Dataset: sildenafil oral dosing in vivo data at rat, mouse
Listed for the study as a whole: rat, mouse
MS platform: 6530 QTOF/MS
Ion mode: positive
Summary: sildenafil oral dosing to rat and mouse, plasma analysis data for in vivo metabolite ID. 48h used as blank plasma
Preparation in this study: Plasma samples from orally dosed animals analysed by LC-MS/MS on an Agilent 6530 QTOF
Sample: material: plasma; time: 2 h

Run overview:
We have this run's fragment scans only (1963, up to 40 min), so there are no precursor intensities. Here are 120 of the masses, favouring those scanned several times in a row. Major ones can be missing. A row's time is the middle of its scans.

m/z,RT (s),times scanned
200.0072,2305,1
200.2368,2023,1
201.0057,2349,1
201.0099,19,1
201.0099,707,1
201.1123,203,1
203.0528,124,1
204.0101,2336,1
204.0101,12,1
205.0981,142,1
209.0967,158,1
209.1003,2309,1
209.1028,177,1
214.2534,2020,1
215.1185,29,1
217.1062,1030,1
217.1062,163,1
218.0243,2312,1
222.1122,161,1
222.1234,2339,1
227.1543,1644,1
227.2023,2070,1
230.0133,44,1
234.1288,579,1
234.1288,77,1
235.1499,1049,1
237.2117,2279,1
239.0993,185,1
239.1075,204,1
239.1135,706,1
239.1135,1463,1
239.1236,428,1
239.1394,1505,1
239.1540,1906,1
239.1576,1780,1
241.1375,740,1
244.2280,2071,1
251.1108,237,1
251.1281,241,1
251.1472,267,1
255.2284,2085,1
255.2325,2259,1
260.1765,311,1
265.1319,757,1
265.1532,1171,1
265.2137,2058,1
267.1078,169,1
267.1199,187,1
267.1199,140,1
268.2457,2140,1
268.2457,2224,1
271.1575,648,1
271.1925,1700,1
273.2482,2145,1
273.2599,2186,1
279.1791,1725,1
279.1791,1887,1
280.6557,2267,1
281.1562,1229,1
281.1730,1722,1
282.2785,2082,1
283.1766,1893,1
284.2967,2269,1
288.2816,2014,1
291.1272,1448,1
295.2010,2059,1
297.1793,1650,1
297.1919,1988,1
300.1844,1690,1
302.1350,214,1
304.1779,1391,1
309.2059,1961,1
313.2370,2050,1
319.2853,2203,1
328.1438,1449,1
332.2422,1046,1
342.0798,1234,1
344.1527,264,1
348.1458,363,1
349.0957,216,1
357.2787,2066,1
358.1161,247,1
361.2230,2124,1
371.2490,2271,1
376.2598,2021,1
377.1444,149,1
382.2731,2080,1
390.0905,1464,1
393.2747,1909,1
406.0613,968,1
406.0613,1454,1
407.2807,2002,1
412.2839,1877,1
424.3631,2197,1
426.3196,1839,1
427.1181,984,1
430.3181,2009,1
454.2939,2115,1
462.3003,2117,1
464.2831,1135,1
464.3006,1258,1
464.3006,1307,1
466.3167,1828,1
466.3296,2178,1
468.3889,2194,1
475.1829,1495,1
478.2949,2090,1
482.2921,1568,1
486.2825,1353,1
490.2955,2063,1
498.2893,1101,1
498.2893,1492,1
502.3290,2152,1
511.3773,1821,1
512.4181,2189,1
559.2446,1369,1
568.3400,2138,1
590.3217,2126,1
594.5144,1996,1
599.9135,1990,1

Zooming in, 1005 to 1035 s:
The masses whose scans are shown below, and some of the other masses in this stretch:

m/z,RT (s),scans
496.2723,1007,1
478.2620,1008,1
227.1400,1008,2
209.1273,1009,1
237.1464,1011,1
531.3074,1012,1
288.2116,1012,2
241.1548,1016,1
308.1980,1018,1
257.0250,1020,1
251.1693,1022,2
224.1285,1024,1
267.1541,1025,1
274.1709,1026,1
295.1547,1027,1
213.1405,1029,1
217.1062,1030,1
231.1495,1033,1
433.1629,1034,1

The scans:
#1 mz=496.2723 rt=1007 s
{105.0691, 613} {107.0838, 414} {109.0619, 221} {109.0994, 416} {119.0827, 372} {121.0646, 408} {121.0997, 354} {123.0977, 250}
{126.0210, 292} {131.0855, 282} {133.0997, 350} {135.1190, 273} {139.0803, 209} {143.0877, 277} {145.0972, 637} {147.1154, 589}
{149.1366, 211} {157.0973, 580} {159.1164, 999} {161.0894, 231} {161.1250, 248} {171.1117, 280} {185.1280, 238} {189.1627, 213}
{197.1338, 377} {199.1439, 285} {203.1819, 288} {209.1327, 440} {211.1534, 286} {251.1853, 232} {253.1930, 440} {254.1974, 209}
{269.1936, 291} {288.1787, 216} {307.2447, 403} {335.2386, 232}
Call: C26H42NO6S+; most likely C26H41NO6S as [M+H]+. No structure assigned.

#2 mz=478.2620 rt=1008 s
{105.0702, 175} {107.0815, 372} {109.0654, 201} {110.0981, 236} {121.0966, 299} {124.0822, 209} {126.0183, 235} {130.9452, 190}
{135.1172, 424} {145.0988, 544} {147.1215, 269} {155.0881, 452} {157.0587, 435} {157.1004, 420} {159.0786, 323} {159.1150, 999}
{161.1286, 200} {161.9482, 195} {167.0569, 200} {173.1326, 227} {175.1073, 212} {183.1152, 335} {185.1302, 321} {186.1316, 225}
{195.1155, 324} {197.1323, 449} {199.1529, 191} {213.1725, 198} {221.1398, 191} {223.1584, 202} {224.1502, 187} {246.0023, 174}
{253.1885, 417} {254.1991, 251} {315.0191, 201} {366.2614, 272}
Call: Best ion formula, uncertain: C26H40NO5S+. A better scan would help confirm this.

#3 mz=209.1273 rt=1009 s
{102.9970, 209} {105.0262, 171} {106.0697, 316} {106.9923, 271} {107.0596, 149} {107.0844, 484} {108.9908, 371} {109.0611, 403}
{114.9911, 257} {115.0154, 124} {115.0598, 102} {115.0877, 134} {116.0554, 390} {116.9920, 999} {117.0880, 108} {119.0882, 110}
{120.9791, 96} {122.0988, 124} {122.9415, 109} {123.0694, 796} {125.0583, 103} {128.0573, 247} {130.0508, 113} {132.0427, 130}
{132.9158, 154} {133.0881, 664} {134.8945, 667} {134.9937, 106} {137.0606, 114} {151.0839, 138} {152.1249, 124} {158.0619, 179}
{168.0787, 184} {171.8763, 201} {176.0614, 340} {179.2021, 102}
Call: Fragments with one fitting formula: 115.0877 C5H11N2O+.

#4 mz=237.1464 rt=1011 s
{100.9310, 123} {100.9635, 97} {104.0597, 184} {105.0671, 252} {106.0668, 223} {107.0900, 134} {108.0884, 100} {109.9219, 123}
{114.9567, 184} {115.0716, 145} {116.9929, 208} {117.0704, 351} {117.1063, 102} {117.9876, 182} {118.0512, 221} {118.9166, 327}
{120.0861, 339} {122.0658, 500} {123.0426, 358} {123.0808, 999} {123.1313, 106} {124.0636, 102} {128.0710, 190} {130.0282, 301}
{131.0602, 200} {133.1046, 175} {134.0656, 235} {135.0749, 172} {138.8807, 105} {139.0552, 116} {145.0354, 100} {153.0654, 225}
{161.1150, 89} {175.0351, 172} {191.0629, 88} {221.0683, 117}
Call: Unknown.

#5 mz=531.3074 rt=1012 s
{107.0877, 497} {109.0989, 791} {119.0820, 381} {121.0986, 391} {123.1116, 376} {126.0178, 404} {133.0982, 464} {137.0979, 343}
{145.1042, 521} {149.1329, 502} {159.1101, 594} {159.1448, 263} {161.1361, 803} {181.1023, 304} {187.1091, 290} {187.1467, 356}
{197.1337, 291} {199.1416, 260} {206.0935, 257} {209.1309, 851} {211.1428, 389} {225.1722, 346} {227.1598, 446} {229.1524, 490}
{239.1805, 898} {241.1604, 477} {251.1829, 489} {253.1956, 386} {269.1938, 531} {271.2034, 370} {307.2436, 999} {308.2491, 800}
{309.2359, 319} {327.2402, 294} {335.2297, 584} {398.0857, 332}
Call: Fragments with one fitting formula: 149.1329 C11H17+.

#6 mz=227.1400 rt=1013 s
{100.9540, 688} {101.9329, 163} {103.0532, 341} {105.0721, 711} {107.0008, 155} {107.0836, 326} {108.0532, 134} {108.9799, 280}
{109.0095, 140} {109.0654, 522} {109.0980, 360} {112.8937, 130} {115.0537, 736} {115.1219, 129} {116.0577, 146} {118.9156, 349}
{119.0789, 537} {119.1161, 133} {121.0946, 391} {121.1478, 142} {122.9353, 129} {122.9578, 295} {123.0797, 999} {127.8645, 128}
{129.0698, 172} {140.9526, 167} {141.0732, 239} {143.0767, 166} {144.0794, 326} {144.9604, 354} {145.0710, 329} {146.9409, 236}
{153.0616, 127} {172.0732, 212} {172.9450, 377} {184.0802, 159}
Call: Fragments with one fitting formula: 109.0654 C7H9O+.

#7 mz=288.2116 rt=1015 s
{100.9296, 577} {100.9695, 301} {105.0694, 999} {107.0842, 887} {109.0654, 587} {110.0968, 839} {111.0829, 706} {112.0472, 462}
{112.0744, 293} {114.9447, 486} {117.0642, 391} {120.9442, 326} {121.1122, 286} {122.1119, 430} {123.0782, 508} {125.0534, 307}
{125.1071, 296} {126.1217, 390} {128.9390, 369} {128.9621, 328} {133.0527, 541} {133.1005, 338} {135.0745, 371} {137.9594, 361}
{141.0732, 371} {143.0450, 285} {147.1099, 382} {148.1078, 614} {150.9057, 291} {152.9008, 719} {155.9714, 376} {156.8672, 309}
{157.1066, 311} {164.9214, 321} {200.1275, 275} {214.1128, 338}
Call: Fragments with one fitting formula: 125.1071 C7H13N2+, 110.0968 C7H12N+.

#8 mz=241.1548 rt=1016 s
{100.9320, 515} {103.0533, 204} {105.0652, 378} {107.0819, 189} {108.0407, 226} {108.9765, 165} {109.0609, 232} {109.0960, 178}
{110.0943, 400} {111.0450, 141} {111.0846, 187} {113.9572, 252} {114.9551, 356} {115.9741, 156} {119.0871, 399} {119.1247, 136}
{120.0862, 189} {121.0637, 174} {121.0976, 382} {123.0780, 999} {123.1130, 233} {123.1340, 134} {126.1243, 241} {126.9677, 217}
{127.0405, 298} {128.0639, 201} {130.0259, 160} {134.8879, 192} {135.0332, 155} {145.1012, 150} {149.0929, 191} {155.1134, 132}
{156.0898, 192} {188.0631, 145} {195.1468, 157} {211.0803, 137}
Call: Best ion formula, uncertain: C12H21N2O3+. Some main peaks are unassigned, so the spectrum may be mixed.

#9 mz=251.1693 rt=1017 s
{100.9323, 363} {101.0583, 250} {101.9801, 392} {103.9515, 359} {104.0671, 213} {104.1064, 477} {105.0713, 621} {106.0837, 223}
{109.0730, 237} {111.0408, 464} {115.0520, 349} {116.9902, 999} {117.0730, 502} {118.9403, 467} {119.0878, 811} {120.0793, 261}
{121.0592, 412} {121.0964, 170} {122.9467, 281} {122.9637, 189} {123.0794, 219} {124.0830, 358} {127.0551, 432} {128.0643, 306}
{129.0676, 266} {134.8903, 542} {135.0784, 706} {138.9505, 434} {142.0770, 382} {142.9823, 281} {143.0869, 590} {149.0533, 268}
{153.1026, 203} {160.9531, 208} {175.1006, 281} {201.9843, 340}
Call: Fragments with one fitting formula: 121.0964 C4H13N2O2+, 104.1064 C5H14NO+. Commonly read as 104.1064 (choline), though other structures fit.

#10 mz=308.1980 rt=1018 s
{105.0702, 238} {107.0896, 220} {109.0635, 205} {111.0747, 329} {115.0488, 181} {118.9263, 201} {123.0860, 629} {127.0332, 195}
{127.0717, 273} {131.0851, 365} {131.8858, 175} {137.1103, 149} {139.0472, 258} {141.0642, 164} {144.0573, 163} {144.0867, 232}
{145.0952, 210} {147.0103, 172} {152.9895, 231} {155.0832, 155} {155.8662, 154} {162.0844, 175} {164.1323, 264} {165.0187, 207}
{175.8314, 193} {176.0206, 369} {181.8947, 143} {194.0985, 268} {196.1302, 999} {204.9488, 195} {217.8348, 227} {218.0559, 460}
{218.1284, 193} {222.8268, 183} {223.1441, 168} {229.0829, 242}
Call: Fragments with one fitting formula: 131.0851 C10H11+, 105.0702 C8H9+.

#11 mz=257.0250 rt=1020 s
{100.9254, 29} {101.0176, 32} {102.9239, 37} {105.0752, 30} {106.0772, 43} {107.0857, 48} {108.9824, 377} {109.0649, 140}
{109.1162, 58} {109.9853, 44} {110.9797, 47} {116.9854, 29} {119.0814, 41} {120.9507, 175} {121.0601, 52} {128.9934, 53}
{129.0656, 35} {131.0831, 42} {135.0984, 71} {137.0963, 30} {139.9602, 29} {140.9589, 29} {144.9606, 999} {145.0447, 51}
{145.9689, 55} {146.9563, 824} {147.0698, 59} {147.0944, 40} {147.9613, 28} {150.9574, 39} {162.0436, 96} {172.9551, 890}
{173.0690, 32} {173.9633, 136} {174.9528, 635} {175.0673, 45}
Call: Likely inorganic or metal-containing ion.

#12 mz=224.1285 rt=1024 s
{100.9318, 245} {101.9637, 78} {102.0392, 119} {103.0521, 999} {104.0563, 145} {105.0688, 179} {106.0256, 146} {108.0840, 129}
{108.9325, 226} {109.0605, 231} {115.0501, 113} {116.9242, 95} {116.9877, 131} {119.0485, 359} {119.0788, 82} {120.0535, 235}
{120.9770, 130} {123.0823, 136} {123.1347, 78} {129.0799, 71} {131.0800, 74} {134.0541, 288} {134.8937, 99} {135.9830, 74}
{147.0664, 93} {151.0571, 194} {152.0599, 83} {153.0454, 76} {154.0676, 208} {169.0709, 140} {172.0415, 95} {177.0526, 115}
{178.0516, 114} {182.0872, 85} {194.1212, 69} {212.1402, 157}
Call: Best ion formula, uncertain: C12H18NO3+. Some main peaks are unassigned, so the spectrum may be mixed.

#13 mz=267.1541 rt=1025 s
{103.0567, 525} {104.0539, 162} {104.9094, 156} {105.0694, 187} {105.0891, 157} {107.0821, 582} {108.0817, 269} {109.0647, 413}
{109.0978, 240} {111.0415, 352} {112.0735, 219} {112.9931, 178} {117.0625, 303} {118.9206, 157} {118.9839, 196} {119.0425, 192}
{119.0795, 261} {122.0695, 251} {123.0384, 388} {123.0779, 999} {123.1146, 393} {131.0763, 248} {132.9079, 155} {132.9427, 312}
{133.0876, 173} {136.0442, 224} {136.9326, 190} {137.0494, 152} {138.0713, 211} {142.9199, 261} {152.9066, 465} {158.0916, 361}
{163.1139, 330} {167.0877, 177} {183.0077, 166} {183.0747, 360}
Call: Fragments with one fitting formula: 108.0817 C7H10N+, 105.0694 C8H9+.

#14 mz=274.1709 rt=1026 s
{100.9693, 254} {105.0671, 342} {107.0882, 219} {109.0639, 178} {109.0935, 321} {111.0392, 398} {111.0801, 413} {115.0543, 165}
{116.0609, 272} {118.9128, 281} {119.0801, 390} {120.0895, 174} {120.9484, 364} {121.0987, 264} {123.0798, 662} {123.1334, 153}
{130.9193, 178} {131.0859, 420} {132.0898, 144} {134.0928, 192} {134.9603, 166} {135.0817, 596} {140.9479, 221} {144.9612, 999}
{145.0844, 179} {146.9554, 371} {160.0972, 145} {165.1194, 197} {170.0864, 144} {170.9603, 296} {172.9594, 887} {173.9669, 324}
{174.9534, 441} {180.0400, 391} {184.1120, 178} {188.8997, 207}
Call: No confident match or formula.

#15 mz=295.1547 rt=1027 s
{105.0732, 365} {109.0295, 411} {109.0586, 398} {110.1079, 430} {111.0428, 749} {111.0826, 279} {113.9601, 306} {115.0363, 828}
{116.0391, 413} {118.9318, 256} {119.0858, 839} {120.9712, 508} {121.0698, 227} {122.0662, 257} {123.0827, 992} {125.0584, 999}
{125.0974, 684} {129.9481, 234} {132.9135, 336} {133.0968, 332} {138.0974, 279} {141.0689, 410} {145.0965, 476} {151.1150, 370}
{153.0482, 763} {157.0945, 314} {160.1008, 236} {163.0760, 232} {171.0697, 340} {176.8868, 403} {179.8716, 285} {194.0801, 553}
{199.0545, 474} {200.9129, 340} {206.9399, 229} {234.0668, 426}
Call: Fragments with one fitting formula: 133.0968 C5H13N2O2+, 119.0858 C9H11+, 109.0295 C6H5O2+.

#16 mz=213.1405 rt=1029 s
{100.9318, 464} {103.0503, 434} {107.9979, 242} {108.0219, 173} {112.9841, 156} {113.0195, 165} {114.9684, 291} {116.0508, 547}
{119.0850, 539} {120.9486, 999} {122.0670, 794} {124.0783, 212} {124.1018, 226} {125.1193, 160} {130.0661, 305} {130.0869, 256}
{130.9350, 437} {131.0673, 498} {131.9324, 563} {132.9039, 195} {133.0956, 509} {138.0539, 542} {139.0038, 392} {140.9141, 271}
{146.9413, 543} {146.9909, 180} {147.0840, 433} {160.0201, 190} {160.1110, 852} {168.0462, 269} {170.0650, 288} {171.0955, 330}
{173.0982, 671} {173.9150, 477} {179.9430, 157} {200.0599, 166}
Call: Fragments with one fitting formula: 130.0661 C9H8N+. Commonly read as 130.0661 (indole methylene), though other structures fit.

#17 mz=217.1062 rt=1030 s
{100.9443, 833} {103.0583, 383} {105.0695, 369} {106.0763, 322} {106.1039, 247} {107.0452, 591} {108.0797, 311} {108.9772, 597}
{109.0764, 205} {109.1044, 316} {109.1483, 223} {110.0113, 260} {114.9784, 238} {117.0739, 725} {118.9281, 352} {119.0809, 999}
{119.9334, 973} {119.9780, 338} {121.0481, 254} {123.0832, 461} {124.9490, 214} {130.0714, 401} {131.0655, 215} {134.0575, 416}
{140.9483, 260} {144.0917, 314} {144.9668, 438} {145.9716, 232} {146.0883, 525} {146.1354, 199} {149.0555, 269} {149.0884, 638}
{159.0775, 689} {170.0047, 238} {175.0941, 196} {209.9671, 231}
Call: Precursor loses C2H2O to 175.0941. Fragments with one fitting formula: 109.0764 C6H9N2+.

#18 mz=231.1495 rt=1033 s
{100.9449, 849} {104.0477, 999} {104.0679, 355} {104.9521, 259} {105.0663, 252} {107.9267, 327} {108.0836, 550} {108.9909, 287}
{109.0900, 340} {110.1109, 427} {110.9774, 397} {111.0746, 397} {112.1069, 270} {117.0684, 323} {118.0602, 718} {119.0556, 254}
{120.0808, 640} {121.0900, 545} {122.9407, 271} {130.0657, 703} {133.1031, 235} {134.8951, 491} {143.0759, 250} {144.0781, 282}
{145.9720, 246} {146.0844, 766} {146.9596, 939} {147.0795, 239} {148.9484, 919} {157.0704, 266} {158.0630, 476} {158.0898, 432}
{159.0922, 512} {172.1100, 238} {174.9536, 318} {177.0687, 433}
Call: Best ion formula, uncertain: C14H19N2O+. Some main peaks are unassigned, so the spectrum may be mixed.

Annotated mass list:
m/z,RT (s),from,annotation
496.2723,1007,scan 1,probably C26H41NO6S [M+H]+
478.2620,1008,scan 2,tentatively C26H40NO5S+
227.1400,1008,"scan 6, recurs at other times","unknown (perhaps background, or a peak's tail)"
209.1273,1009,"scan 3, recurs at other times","unknown (perhaps background, or a peak's tail)"
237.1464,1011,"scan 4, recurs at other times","unknown (perhaps background, or a peak's tail)"
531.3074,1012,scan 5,unknown
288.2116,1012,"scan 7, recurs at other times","unknown (perhaps background, or a peak's tail)"
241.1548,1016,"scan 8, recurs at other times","tentatively C12H21N2O3+ (the spectrum may be mixed) (perhaps background, or a peak's tail)"
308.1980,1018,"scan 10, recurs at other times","unknown (perhaps background, or a peak's tail)"
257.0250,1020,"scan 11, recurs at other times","probably an inorganic or metal-containing ion (perhaps background, or a peak's tail)"
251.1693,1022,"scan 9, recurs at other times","unknown (perhaps background, or a peak's tail)"
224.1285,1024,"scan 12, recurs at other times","tentatively C12H18NO3+ (the spectrum may be mixed) (perhaps background, or a peak's tail)"
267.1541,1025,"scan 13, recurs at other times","unknown (perhaps background, or a peak's tail)"
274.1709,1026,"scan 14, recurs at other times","unknown (perhaps background, or a peak's tail)"
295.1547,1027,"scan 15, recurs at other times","unknown (perhaps background, or a peak's tail)"
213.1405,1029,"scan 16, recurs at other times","unknown (perhaps background, or a peak's tail)"
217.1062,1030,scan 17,unknown
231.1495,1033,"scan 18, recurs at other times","tentatively C14H19N2O+ (the spectrum may be mixed) (perhaps background, or a peak's tail)"
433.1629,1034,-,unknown